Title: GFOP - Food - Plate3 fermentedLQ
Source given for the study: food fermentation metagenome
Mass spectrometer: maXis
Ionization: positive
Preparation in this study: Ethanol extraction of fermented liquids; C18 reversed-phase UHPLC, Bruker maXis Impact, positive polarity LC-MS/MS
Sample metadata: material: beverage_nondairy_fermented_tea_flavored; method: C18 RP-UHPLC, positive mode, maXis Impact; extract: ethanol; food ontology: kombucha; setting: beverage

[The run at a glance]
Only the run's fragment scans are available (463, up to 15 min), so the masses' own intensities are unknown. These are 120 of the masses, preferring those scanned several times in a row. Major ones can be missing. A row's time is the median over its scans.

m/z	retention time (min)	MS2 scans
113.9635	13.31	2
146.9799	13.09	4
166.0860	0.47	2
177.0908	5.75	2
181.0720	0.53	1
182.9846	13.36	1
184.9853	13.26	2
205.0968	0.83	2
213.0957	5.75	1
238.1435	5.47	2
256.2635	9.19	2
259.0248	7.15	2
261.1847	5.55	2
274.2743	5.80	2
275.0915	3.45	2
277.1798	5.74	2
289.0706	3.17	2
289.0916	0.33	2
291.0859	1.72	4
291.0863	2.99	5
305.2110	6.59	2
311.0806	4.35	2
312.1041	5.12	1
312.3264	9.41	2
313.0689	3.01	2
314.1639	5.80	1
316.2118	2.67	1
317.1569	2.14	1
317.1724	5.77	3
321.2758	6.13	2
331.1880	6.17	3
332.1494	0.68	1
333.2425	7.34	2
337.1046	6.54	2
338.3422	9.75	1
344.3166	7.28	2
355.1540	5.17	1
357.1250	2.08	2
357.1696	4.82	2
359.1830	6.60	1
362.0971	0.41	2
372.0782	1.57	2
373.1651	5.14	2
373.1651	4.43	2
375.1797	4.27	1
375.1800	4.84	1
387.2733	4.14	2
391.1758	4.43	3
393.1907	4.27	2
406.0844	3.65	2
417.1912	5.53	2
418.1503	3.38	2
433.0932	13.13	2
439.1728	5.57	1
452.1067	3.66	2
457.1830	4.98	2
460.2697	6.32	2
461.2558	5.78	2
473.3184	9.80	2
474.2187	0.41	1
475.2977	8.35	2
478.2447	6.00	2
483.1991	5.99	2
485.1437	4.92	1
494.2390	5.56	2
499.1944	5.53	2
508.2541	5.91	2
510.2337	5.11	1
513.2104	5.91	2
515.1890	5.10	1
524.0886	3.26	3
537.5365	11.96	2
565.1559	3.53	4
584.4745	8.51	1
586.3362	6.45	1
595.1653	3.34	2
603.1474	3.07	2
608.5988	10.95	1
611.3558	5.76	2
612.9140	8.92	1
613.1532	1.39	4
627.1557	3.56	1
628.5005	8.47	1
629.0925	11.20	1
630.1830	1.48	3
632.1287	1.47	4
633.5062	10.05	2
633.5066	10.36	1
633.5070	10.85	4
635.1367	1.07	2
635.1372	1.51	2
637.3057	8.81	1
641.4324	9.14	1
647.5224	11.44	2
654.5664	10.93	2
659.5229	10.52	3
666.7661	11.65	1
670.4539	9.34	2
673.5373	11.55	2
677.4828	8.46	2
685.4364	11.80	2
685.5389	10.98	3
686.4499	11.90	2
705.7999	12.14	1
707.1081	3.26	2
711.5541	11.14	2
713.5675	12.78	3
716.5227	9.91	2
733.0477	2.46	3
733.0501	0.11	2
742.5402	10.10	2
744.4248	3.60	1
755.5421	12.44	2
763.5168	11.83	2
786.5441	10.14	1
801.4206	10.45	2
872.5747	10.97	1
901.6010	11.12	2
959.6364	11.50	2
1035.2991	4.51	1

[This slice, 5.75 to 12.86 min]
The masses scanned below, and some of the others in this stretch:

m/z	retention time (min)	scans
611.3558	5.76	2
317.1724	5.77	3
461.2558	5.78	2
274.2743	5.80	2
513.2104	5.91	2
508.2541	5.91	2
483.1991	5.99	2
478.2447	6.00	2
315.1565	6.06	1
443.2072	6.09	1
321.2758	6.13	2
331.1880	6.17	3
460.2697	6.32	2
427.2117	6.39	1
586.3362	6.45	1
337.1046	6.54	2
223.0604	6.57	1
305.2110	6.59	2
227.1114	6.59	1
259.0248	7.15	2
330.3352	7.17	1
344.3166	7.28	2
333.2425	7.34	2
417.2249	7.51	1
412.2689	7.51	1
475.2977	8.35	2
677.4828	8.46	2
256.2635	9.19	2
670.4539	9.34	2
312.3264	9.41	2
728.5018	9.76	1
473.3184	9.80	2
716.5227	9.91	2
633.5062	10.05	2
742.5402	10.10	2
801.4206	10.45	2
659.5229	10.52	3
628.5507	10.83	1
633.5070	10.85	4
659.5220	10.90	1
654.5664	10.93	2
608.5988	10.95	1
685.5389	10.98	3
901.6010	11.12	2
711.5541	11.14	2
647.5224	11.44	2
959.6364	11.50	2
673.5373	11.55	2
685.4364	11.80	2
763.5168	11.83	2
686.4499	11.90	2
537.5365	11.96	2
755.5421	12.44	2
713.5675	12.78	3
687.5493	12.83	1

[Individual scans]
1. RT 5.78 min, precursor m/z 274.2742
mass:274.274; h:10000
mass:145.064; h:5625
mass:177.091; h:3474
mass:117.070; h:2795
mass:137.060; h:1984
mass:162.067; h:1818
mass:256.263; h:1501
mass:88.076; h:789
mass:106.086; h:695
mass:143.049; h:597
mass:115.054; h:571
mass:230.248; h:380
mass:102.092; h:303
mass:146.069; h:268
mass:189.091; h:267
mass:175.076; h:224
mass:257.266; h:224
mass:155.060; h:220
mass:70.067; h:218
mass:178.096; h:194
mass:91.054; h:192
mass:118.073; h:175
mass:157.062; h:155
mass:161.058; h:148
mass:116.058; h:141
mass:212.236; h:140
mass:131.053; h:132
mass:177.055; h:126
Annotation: The ion is C16H36NO2+.

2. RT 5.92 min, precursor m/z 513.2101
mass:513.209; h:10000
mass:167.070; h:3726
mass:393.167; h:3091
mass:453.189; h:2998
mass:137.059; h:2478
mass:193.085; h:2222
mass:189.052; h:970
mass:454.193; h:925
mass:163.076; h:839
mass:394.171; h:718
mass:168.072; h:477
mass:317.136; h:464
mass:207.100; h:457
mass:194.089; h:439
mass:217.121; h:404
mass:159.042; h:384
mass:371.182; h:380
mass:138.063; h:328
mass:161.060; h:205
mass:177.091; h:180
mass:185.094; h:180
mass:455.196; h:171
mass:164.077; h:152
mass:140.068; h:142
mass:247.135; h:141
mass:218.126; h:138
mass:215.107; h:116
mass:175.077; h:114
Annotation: [M+Na]+ of C26H34O9; best candidate, uncertain: COc1cc(CCC(CC(CCc2cc(OC)c(O)c(OC)c2)OC(C)=O)OC(C)=O)ccc1O. (p = 0.65). Class: Diarylheptanoids.
Annotated peaks:
  m/z 137.059 C8H9O2+
  m/z 159.042 C8H8NaO2+
  m/z 161.060 C10H9O2+
  m/z 163.076 C10H11O2+
  m/z 167.070 C9H11O3+
  m/z 177.091 C11H13O2+
  m/z 185.094 C11H14NaO+
  m/z 189.052 C9H10NaO3+
  m/z 193.085 C11H13O3+
  m/z 207.100 C12H15O3+
  m/z 217.121 C14H17O2+
  m/z 317.136 C16H22NaO5+
  m/z 371.182 C20H28NaO5+
  m/z 513.209 precursor
Structure candidates for C26H34O9 [M+Na]+, most likely first:
  COc1cc(CCC(CC(CCc2cc(OC)c(O)c(OC)c2)OC(C)=O)OC(C)=O)ccc1O (0.65)
  none of these (0.35)

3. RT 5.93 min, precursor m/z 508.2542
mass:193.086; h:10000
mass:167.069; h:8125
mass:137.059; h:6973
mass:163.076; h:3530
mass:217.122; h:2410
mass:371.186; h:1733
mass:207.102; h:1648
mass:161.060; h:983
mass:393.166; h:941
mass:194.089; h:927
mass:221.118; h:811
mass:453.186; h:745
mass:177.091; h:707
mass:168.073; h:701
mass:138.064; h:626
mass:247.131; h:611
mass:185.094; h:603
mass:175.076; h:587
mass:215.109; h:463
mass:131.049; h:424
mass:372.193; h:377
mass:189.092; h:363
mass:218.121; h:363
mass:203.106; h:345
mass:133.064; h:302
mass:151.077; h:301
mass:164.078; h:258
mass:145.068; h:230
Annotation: Comes out with scan 2, and the two masses fit one molecule, C26H34O9, as [M+Na]+ there and [M+NH4]+ here. [M+NH4]+ of C26H34O9; best candidate, uncertain: COc1cc(CCC(CC(CCc2cc(OC)c(O)c(OC)c2)OC(C)=O)OC(C)=O)ccc1O. (p = 0.55). Class: Diarylheptanoids.
Annotated peaks:
  m/z 131.049 C9H7O+
  m/z 137.059 C8H9O2+
  m/z 161.060 C10H9O2+
  m/z 163.076 C10H11O2+
  m/z 167.069 C9H11O3+
  m/z 175.076 C11H11O2+
  m/z 177.091 C11H13O2+
  m/z 193.086 C11H13O3+
  m/z 207.102 C12H15O3+
  m/z 217.122 C14H17O2+
  m/z 221.118 C13H17O3+
  m/z 247.131 C15H19O3+
  m/z 371.186 C22H27O5+
Structure candidates for C26H34O9 [M+NH4]+, most likely first:
  COc1cc(CCC(CC(CCc2cc(OC)c(O)c(OC)c2)OC(C)=O)OC(C)=O)ccc1O (0.55)
  none of these (0.45)

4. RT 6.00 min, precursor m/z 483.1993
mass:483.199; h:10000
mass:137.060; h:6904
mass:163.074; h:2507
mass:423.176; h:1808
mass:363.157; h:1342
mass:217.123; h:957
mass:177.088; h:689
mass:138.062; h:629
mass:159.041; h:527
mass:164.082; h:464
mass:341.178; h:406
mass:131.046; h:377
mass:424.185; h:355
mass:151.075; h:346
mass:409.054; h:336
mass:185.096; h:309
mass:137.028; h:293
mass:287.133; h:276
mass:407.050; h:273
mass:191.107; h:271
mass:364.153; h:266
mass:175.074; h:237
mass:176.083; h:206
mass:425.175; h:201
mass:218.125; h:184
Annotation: [M+Na]+ of C25H32O8; best candidate, uncertain: Diacetoxy-1,7-bis-(4-hydroxy-3-methoxy-phenyl)heptane, COc1cc(CCC(CC(CCc2ccc(O)c(OC)c2)OC(C)=O)OC(C)=O)ccc1O. (p = 0.68). Class: Diarylheptanoids.
Annotated peaks:
  m/z 131.046 C7H8NaO+
  m/z 137.060 C8H9O2+
  m/z 151.075 C9H11O2+
  m/z 159.041 C8H8NaO2+
  m/z 163.074 C10H11O2+
  m/z 177.088 C9H14NaO2+
  m/z 185.096 C13H13O+
  m/z 217.123 C14H17O2+
  m/z 423.176 C23H28NaO6+ loss of C2H4O2
  m/z 483.199 precursor
Structure candidates for C25H32O8 [M+Na]+, most likely first:
  Diacetoxy-1,7-bis-(4-hydroxy-3-methoxy-phenyl)heptane, COc1cc(CCC(CC(CCc2ccc(O)c(OC)c2)OC(C)=O)OC(C)=O)ccc1O (0.68)
  none of these (0.32)

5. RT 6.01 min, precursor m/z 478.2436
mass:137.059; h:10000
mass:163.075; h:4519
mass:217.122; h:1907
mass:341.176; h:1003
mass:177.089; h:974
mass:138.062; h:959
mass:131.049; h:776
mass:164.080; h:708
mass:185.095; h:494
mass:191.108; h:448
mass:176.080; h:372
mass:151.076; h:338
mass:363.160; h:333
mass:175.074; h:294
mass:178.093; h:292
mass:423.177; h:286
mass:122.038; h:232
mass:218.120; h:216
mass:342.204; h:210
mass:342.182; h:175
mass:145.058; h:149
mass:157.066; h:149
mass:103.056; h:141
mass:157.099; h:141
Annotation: Appears at about the same time as scan 4, and the two masses fit one molecule, C25H32O8, as [M+Na]+ there and [M+NH4]+ here. [M+NH4]+ of C25H32O8; best candidate, uncertain: Diacetoxy-1,7-bis-(4-hydroxy-3-methoxy-phenyl)heptane, COc1cc(CCC(CC(CCc2ccc(O)c(OC)c2)OC(C)=O)OC(C)=O)ccc1O. (p = 0.60).
Annotated peaks:
  m/z 131.049 C9H7O+
  m/z 137.059 C8H9O2+
  m/z 163.075 C10H11O2+
  m/z 185.095 C13H13O+
  m/z 217.122 C14H17O2+
  m/z 341.176 C24H23NO+•
Structure candidates for C25H32O8 [M+NH4]+, most likely first:
  Diacetoxy-1,7-bis-(4-hydroxy-3-methoxy-phenyl)heptane, COc1cc(CCC(CC(CCc2ccc(O)c(OC)c2)OC(C)=O)OC(C)=O)ccc1O (0.60)
  none of these (0.40)

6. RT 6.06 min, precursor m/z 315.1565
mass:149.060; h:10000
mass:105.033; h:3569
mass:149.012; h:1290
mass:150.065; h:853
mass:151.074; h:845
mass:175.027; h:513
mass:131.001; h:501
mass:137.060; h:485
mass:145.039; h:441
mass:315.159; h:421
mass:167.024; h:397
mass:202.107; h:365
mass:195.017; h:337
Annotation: Tentative composition C17H24NaO4+. (p = 0.54).
Annotated peaks:
  m/z 105.033 C7H5O+
  m/z 137.060 C8H9O2+
  m/z 149.060 C9H9O2+
  m/z 151.074 C9H11O2+
  m/z 315.159 precursor
Structure candidates for C17H24O4 [M+Na]+, most likely first:
  2-octanoyloxyethyl benzoate, CCCCCCCC(=O)OCCOC(=O)c1ccccc1 (0.36)
  2-(2-ethylhexanoyloxy)ethyl benzoate, CCCCC(CC)C(=O)OCCOC(=O)c1ccccc1 (0.05)
  none of these (0.59)

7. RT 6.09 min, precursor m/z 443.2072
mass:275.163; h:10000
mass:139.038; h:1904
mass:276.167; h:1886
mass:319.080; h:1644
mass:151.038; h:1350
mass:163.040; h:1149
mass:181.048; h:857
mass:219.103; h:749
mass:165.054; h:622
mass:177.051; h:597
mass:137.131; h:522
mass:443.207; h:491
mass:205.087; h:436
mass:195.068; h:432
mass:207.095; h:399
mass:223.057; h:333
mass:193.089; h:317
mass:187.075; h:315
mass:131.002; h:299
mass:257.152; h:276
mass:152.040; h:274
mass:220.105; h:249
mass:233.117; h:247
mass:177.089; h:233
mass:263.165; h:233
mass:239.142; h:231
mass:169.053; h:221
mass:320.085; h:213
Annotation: Ion C25H31O7+, likely [M+H]+ of C25H30O7; structure open. (p = 0.88).
Annotated peaks:
  m/z 137.131 C10H17+
  m/z 139.038 C7H7O3+
  m/z 151.038 C8H7O3+
  m/z 165.054 C9H9O3+
  m/z 181.048 C9H9O4+
  m/z 275.163 C17H23O3+
  m/z 319.080 C16H15O7+
  m/z 443.207 precursor

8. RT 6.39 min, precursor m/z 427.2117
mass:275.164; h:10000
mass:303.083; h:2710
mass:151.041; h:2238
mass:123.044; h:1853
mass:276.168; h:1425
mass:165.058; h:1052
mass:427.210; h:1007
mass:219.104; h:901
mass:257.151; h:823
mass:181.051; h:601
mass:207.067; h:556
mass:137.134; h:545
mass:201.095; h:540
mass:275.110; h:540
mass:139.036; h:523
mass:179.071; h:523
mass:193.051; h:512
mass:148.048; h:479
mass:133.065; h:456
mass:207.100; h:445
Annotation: Ion C25H31O6+, likely [M+H]+ of C25H30O6; structure open. (p = 0.73).
Annotated peaks:
  m/z 123.044 C7H7O2+
  m/z 133.065 C9H9O+
  m/z 179.071 C10H11O3+
  m/z 207.100 C12H15O3+
  m/z 275.164 C17H23O3+
  m/z 427.210 precursor

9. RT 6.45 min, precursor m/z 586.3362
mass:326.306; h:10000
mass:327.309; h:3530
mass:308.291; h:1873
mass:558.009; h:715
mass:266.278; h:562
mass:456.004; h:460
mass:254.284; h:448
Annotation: A weak lead: PI-Cer 20:0;O2, C26H52NO11P, [M+H]+. (p = 0.92).
Annotated peaks:
  m/z 254.284 C17H36N+
  m/z 326.306 C20H40NO2+

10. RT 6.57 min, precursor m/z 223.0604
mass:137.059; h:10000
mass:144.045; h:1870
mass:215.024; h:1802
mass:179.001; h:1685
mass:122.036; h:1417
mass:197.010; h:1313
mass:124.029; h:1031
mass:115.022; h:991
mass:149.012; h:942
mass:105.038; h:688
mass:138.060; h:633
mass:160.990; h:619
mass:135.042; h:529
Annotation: Tentative composition C11H11O5+. (p = 0.81).
Annotated peaks:
  m/z 122.036 C7H6O2+•
  m/z 137.059 C8H9O2+ loss of C3H2O3

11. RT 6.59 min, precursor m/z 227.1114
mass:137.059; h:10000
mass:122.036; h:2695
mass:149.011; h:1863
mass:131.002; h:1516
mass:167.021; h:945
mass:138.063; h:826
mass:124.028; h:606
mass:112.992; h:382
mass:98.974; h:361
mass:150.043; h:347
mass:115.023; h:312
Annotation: Tentative formulas, best first: C8H19O7+ 0.18.

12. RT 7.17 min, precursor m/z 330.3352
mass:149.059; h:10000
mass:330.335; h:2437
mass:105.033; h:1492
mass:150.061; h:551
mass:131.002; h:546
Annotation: The ion is C20H44NO2+.

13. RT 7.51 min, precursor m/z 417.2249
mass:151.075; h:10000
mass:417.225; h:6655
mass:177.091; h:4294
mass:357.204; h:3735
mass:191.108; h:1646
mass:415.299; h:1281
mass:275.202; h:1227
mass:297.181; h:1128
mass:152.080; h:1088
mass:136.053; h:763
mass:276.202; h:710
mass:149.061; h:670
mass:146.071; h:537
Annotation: [M+Na]+ of C22H34O6; probably CCCCCC(CC(CCc1ccc(OC)c(OC)c1)OC(C)=O)OC(C)=O or a near isomer. (p = 0.72). Class: Fatty Acyls.
Annotated peaks:
  m/z 151.075 C9H11O2+
  m/z 177.091 C11H13O2+
  m/z 297.181 C18H26NaO2+
  m/z 357.204 C20H30NaO4+ loss of C2H4O2
  m/z 417.225 precursor

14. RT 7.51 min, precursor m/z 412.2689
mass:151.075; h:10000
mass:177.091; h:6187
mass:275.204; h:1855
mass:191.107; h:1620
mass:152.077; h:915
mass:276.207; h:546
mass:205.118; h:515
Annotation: Comes out with scan 13, and the two masses fit one molecule, C22H34O6, as [M+Na]+ there and [M+NH4]+ here. [M+NH4]+ of C22H34O6; probably CCCCCC(CC(CCc1ccc(OC)c(OC)c1)OC(C)=O)OC(C)=O or a near isomer. (p = 0.76). Class: Fatty Acyls.
Annotated peaks:
  m/z 151.075 C9H11O2+
  m/z 177.091 C11H13O2+
  m/z 191.107 C12H15O2+

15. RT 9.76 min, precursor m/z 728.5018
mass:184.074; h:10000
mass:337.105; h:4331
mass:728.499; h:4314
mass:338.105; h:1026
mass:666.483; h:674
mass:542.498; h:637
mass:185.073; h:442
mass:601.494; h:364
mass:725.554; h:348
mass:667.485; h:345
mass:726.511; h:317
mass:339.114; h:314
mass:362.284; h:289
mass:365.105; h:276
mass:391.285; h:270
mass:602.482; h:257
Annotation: Tentative formulas, best first: C43H71NO6P+ 0.33.

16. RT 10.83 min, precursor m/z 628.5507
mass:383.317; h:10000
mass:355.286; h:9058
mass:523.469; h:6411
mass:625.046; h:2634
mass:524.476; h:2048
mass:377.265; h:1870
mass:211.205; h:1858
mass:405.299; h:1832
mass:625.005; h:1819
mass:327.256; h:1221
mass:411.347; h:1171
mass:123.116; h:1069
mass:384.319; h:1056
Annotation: The ion is C37H74NO6+. This ion alone may not settle the call.

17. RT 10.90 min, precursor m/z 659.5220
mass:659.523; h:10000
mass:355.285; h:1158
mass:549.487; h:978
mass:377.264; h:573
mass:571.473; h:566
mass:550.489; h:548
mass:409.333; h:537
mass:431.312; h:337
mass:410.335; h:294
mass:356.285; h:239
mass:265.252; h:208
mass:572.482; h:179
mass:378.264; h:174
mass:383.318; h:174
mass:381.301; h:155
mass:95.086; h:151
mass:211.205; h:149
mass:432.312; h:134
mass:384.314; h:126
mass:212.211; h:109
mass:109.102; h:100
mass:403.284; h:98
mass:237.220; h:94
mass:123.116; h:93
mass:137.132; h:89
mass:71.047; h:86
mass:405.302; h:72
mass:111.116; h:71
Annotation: Tentative composition C39H72NaO6+.
Annotated peaks:
  m/z 95.086 C7H11+
  m/z 111.116 C8H15+
  m/z 123.116 C9H15+
  m/z 137.132 C10H17+
  m/z 211.205 C14H27O+
  m/z 237.220 C16H29O+
  m/z 265.252 C18H33O+
  m/z 355.285 C21H39O4+
  m/z 377.264 C21H38NaO4+
  m/z 431.312 C25H44NaO4+
  m/z 549.487 C35H65O4+
  m/z 571.473 C37H63O4+
  m/z 659.523 precursor

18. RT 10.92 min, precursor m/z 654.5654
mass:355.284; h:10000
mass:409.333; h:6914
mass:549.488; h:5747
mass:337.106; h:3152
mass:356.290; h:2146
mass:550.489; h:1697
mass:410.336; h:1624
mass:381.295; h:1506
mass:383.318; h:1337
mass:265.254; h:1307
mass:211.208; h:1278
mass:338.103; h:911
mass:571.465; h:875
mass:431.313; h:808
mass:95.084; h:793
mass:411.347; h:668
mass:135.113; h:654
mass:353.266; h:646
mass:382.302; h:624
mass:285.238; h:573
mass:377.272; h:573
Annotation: Ion C39H76NO6+, likely [M+NH4]+ of C39H72O6; structure open.

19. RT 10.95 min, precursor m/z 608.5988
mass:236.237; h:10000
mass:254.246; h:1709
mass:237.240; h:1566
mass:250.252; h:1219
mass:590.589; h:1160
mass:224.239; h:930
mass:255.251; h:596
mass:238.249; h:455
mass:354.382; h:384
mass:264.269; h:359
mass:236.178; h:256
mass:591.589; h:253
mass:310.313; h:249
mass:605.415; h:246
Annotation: Tentative composition C39H78NO3+. The call may need more than this one scan. (p = 0.74).
Annotated peaks:
  m/z 236.237 C16H30N+
  m/z 250.252 C17H32N+
  m/z 254.246 C16H32NO+

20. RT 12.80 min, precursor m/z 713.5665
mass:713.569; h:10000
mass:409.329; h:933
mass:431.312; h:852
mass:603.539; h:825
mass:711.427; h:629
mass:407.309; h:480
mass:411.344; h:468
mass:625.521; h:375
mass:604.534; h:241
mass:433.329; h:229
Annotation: Tentative composition C43H78NaO6+.
Annotated peaks:
  m/z 625.521 C41H69O4+
  m/z 713.569 precursor

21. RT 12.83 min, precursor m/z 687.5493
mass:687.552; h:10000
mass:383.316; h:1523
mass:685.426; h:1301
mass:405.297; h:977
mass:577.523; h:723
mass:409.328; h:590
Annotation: Ion C41H76NaO6+, likely [M+Na]+ of C41H76O6; structure open. (p = 0.90). Class: Glycerolipids.
Annotated peaks:
  m/z 383.316 C23H43O4+
  m/z 687.552 precursor

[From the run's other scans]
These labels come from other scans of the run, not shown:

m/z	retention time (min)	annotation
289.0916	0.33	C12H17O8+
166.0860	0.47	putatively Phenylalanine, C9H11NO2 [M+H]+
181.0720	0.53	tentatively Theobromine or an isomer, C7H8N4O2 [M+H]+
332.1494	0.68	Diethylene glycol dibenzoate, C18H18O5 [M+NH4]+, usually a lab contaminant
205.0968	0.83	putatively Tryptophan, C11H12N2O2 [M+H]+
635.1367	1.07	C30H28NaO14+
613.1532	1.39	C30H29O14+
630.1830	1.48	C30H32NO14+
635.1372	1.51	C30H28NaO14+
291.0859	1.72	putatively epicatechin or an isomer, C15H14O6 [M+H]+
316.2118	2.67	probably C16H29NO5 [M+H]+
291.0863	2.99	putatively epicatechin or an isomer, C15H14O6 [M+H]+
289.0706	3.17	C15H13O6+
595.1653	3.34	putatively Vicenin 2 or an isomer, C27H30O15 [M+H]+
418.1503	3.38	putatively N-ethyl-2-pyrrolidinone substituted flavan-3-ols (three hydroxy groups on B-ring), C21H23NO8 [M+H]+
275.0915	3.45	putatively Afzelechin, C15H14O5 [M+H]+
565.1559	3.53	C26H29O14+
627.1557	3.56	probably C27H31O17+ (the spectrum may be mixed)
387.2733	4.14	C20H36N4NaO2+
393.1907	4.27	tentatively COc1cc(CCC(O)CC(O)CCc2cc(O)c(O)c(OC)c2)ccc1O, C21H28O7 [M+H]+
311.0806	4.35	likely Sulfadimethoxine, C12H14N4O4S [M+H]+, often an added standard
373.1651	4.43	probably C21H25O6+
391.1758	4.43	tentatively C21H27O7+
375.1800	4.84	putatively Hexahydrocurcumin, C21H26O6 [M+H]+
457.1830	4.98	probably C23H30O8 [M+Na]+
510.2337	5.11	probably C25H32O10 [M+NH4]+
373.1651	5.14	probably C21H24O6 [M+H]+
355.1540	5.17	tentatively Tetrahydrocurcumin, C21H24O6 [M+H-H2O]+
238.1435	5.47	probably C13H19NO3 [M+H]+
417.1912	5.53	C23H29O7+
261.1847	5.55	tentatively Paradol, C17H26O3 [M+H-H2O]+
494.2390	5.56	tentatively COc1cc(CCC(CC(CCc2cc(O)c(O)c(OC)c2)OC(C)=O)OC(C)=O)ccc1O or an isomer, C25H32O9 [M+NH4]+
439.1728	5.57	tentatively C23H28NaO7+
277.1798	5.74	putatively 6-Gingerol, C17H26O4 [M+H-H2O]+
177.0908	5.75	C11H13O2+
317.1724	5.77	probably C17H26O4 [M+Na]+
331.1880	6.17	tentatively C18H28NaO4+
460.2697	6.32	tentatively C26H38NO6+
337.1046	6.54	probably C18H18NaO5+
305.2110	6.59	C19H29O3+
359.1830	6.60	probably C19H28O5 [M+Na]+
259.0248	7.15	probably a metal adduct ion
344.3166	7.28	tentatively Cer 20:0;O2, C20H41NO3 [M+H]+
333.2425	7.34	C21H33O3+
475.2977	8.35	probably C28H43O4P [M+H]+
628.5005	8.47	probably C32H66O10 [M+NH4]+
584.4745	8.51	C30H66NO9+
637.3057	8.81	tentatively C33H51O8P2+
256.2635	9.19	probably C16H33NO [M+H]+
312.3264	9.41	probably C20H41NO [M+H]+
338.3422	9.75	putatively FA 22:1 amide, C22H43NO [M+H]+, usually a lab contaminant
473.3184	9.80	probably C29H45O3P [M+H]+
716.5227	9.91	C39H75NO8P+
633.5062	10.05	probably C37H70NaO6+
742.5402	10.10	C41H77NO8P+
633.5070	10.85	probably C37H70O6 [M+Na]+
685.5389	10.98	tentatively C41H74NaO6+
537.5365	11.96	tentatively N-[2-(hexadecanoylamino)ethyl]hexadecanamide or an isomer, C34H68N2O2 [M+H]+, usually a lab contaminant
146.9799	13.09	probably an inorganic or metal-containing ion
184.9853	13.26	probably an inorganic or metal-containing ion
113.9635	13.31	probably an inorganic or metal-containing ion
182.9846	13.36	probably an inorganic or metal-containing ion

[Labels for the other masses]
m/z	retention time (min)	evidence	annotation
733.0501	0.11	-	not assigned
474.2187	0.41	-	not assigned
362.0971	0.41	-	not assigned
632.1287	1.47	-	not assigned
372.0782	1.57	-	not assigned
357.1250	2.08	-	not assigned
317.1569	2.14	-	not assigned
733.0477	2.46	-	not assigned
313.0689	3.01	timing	probably [M+Na]+ of the molecule that gives 291.0863 (putatively epicatechin or an isomer)
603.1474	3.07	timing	probably [2M+Na]+ of the molecule that gives 291.0863 (putatively epicatechin or an isomer)
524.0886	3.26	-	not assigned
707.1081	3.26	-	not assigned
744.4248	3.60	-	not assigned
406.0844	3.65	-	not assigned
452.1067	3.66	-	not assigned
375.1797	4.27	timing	probably [M+H-H2O]+ of the molecule that gives 393.1907 (tentatively COc1cc(CCC(O)CC(O)CCc2cc(O)c(O)c(OC)c2)ccc1O)
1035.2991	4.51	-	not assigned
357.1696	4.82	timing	probably [M+H-H2O]+ of the molecule that gives 375.1800 (putatively Hexahydrocurcumin)
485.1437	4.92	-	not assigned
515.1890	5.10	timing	probably [M+Na]+ of the molecule that gives 510.2337 (C25H32O10)
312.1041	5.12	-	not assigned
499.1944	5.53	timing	probably [M+Na]+ of the molecule that gives 494.2390 (C25H32O9)
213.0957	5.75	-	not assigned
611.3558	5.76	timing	probably [2M+Na]+ of the molecule that gives 277.1798 (putatively 6-Gingerol)
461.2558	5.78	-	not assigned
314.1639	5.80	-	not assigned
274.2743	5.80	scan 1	probably C16H36NO2+
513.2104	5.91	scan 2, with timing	probably [M+Na]+ of the molecule that gives 508.2541 (C26H34O9)
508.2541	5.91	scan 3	tentatively COc1cc(CCC(CC(CCc2cc(OC)c(O)c(OC)c2)OC(C)=O)OC(C)=O)ccc1O, C26H34O9 [M+NH4]+
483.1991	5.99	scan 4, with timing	probably [M+Na]+ of the molecule that gives 478.2447 (C25H32O8)
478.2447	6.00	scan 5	tentatively Diacetoxy-1,7-bis-(4-hydroxy-3-methoxy-phenyl)heptane, C25H32O8 [M+NH4]+
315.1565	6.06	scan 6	tentatively C17H24NaO4+
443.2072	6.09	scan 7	probably C25H30O7 [M+H]+
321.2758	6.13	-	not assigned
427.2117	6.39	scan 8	probably C25H30O6 [M+H]+
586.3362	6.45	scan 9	tentatively PI-Cer 20:0;O2, C26H52NO11P [M+H]+
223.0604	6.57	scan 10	tentatively C11H11O5+
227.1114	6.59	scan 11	not assigned
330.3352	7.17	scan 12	probably C20H44NO2+
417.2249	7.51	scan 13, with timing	probably [M+Na]+ of the molecule that gives 412.2689 (likely CCCCCC(CC(CCc1ccc(OC)c(OC)c1)OC(C)=O)OC(C)=O or an isomer)
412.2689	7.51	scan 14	likely CCCCCC(CC(CCc1ccc(OC)c(OC)c1)OC(C)=O)OC(C)=O or an isomer, C22H34O6 [M+NH4]+
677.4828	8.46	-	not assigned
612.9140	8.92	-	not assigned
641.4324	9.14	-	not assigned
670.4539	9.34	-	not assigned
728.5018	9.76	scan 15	not assigned
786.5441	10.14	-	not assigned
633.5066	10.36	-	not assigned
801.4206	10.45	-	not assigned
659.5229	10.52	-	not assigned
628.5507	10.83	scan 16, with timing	probably [M+NH4]+ of the molecule that gives 633.5070 (C37H70O6)
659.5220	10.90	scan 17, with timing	probably [M+Na]+ of the molecule that gives 654.5664 (C39H72O6)
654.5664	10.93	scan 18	probably C39H72O6 [M+NH4]+
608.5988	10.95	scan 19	tentatively C39H78NO3+
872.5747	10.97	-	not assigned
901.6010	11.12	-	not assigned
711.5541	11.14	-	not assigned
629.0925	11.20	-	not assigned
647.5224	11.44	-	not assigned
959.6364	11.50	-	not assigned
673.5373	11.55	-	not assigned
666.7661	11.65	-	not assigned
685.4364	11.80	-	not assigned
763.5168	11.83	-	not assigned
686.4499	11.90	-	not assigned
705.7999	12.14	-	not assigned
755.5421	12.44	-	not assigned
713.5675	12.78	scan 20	tentatively C43H78NaO6+
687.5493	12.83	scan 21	probably C41H76O6 [M+Na]+
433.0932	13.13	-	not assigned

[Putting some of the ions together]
- At 2.99 min, 3 masses probably come from one molecule, putatively epicatechin or an isomer (C15H14O6): 291.0863 [M+H]+, 313.0689 [M+Na]+ and 603.1474 [2M+Na]+.
- At 4.27 min, 2 masses probably come from one molecule, tentatively COc1cc(CCC(O)CC(O)CCc2cc(O)c(O)c(OC)c2)ccc1O (C21H28O7): 393.1907 [M+H]+ and 375.1797 [M+H-H2O]+.
- At 4.84 min, 2 masses probably come from one molecule, putatively Hexahydrocurcumin (C21H26O6): 375.1800 [M+H]+ and 357.1696 [M+H-H2O]+.
- At 5.11 min, 2 masses probably come from one molecule, C25H32O10: 510.2337 [M+NH4]+ and 515.1890 [M+Na]+.
- At 5.56 min, 2 masses probably come from one molecule, tentatively COc1cc(CCC(CC(CCc2cc(O)c(O)c(OC)c2)OC(C)=O)OC(C)=O)ccc1O or an isomer (C25H32O9): 494.2390 [M+NH4]+ and 499.1944 [M+Na]+.
- At 5.74 min, 2 masses probably come from one molecule, putatively 6-Gingerol (C17H26O4): 277.1798 [M+H-H2O]+ and 611.3558 [2M+Na]+.
- At 5.91 min, 2 masses probably come from one molecule, tentatively COc1cc(CCC(CC(CCc2cc(OC)c(O)c(OC)c2)OC(C)=O)OC(C)=O)ccc1O (C26H34O9): 508.2541 [M+NH4]+ and 513.2104 [M+Na]+.
- At 6.00 min, 2 masses probably come from one molecule, tentatively Diacetoxy-1,7-bis-(4-hydroxy-3-methoxy-phenyl)heptane (C25H32O8): 478.2447 [M+NH4]+ and 483.1991 [M+Na]+.
- At 7.51 min, 2 masses probably come from one molecule, likely CCCCCC(CC(CCc1ccc(OC)c(OC)c1)OC(C)=O)OC(C)=O or an isomer (C22H34O6): 412.2689 [M+NH4]+ and 417.2249 [M+Na]+.
- At 10.85 min, 2 masses probably come from one molecule, C37H70O6: 633.5070 [M+Na]+ and 628.5507 [M+NH4]+.
- At 10.93 min, 2 masses probably come from one molecule, C39H72O6: 654.5664 [M+NH4]+ and 659.5220 [M+Na]+.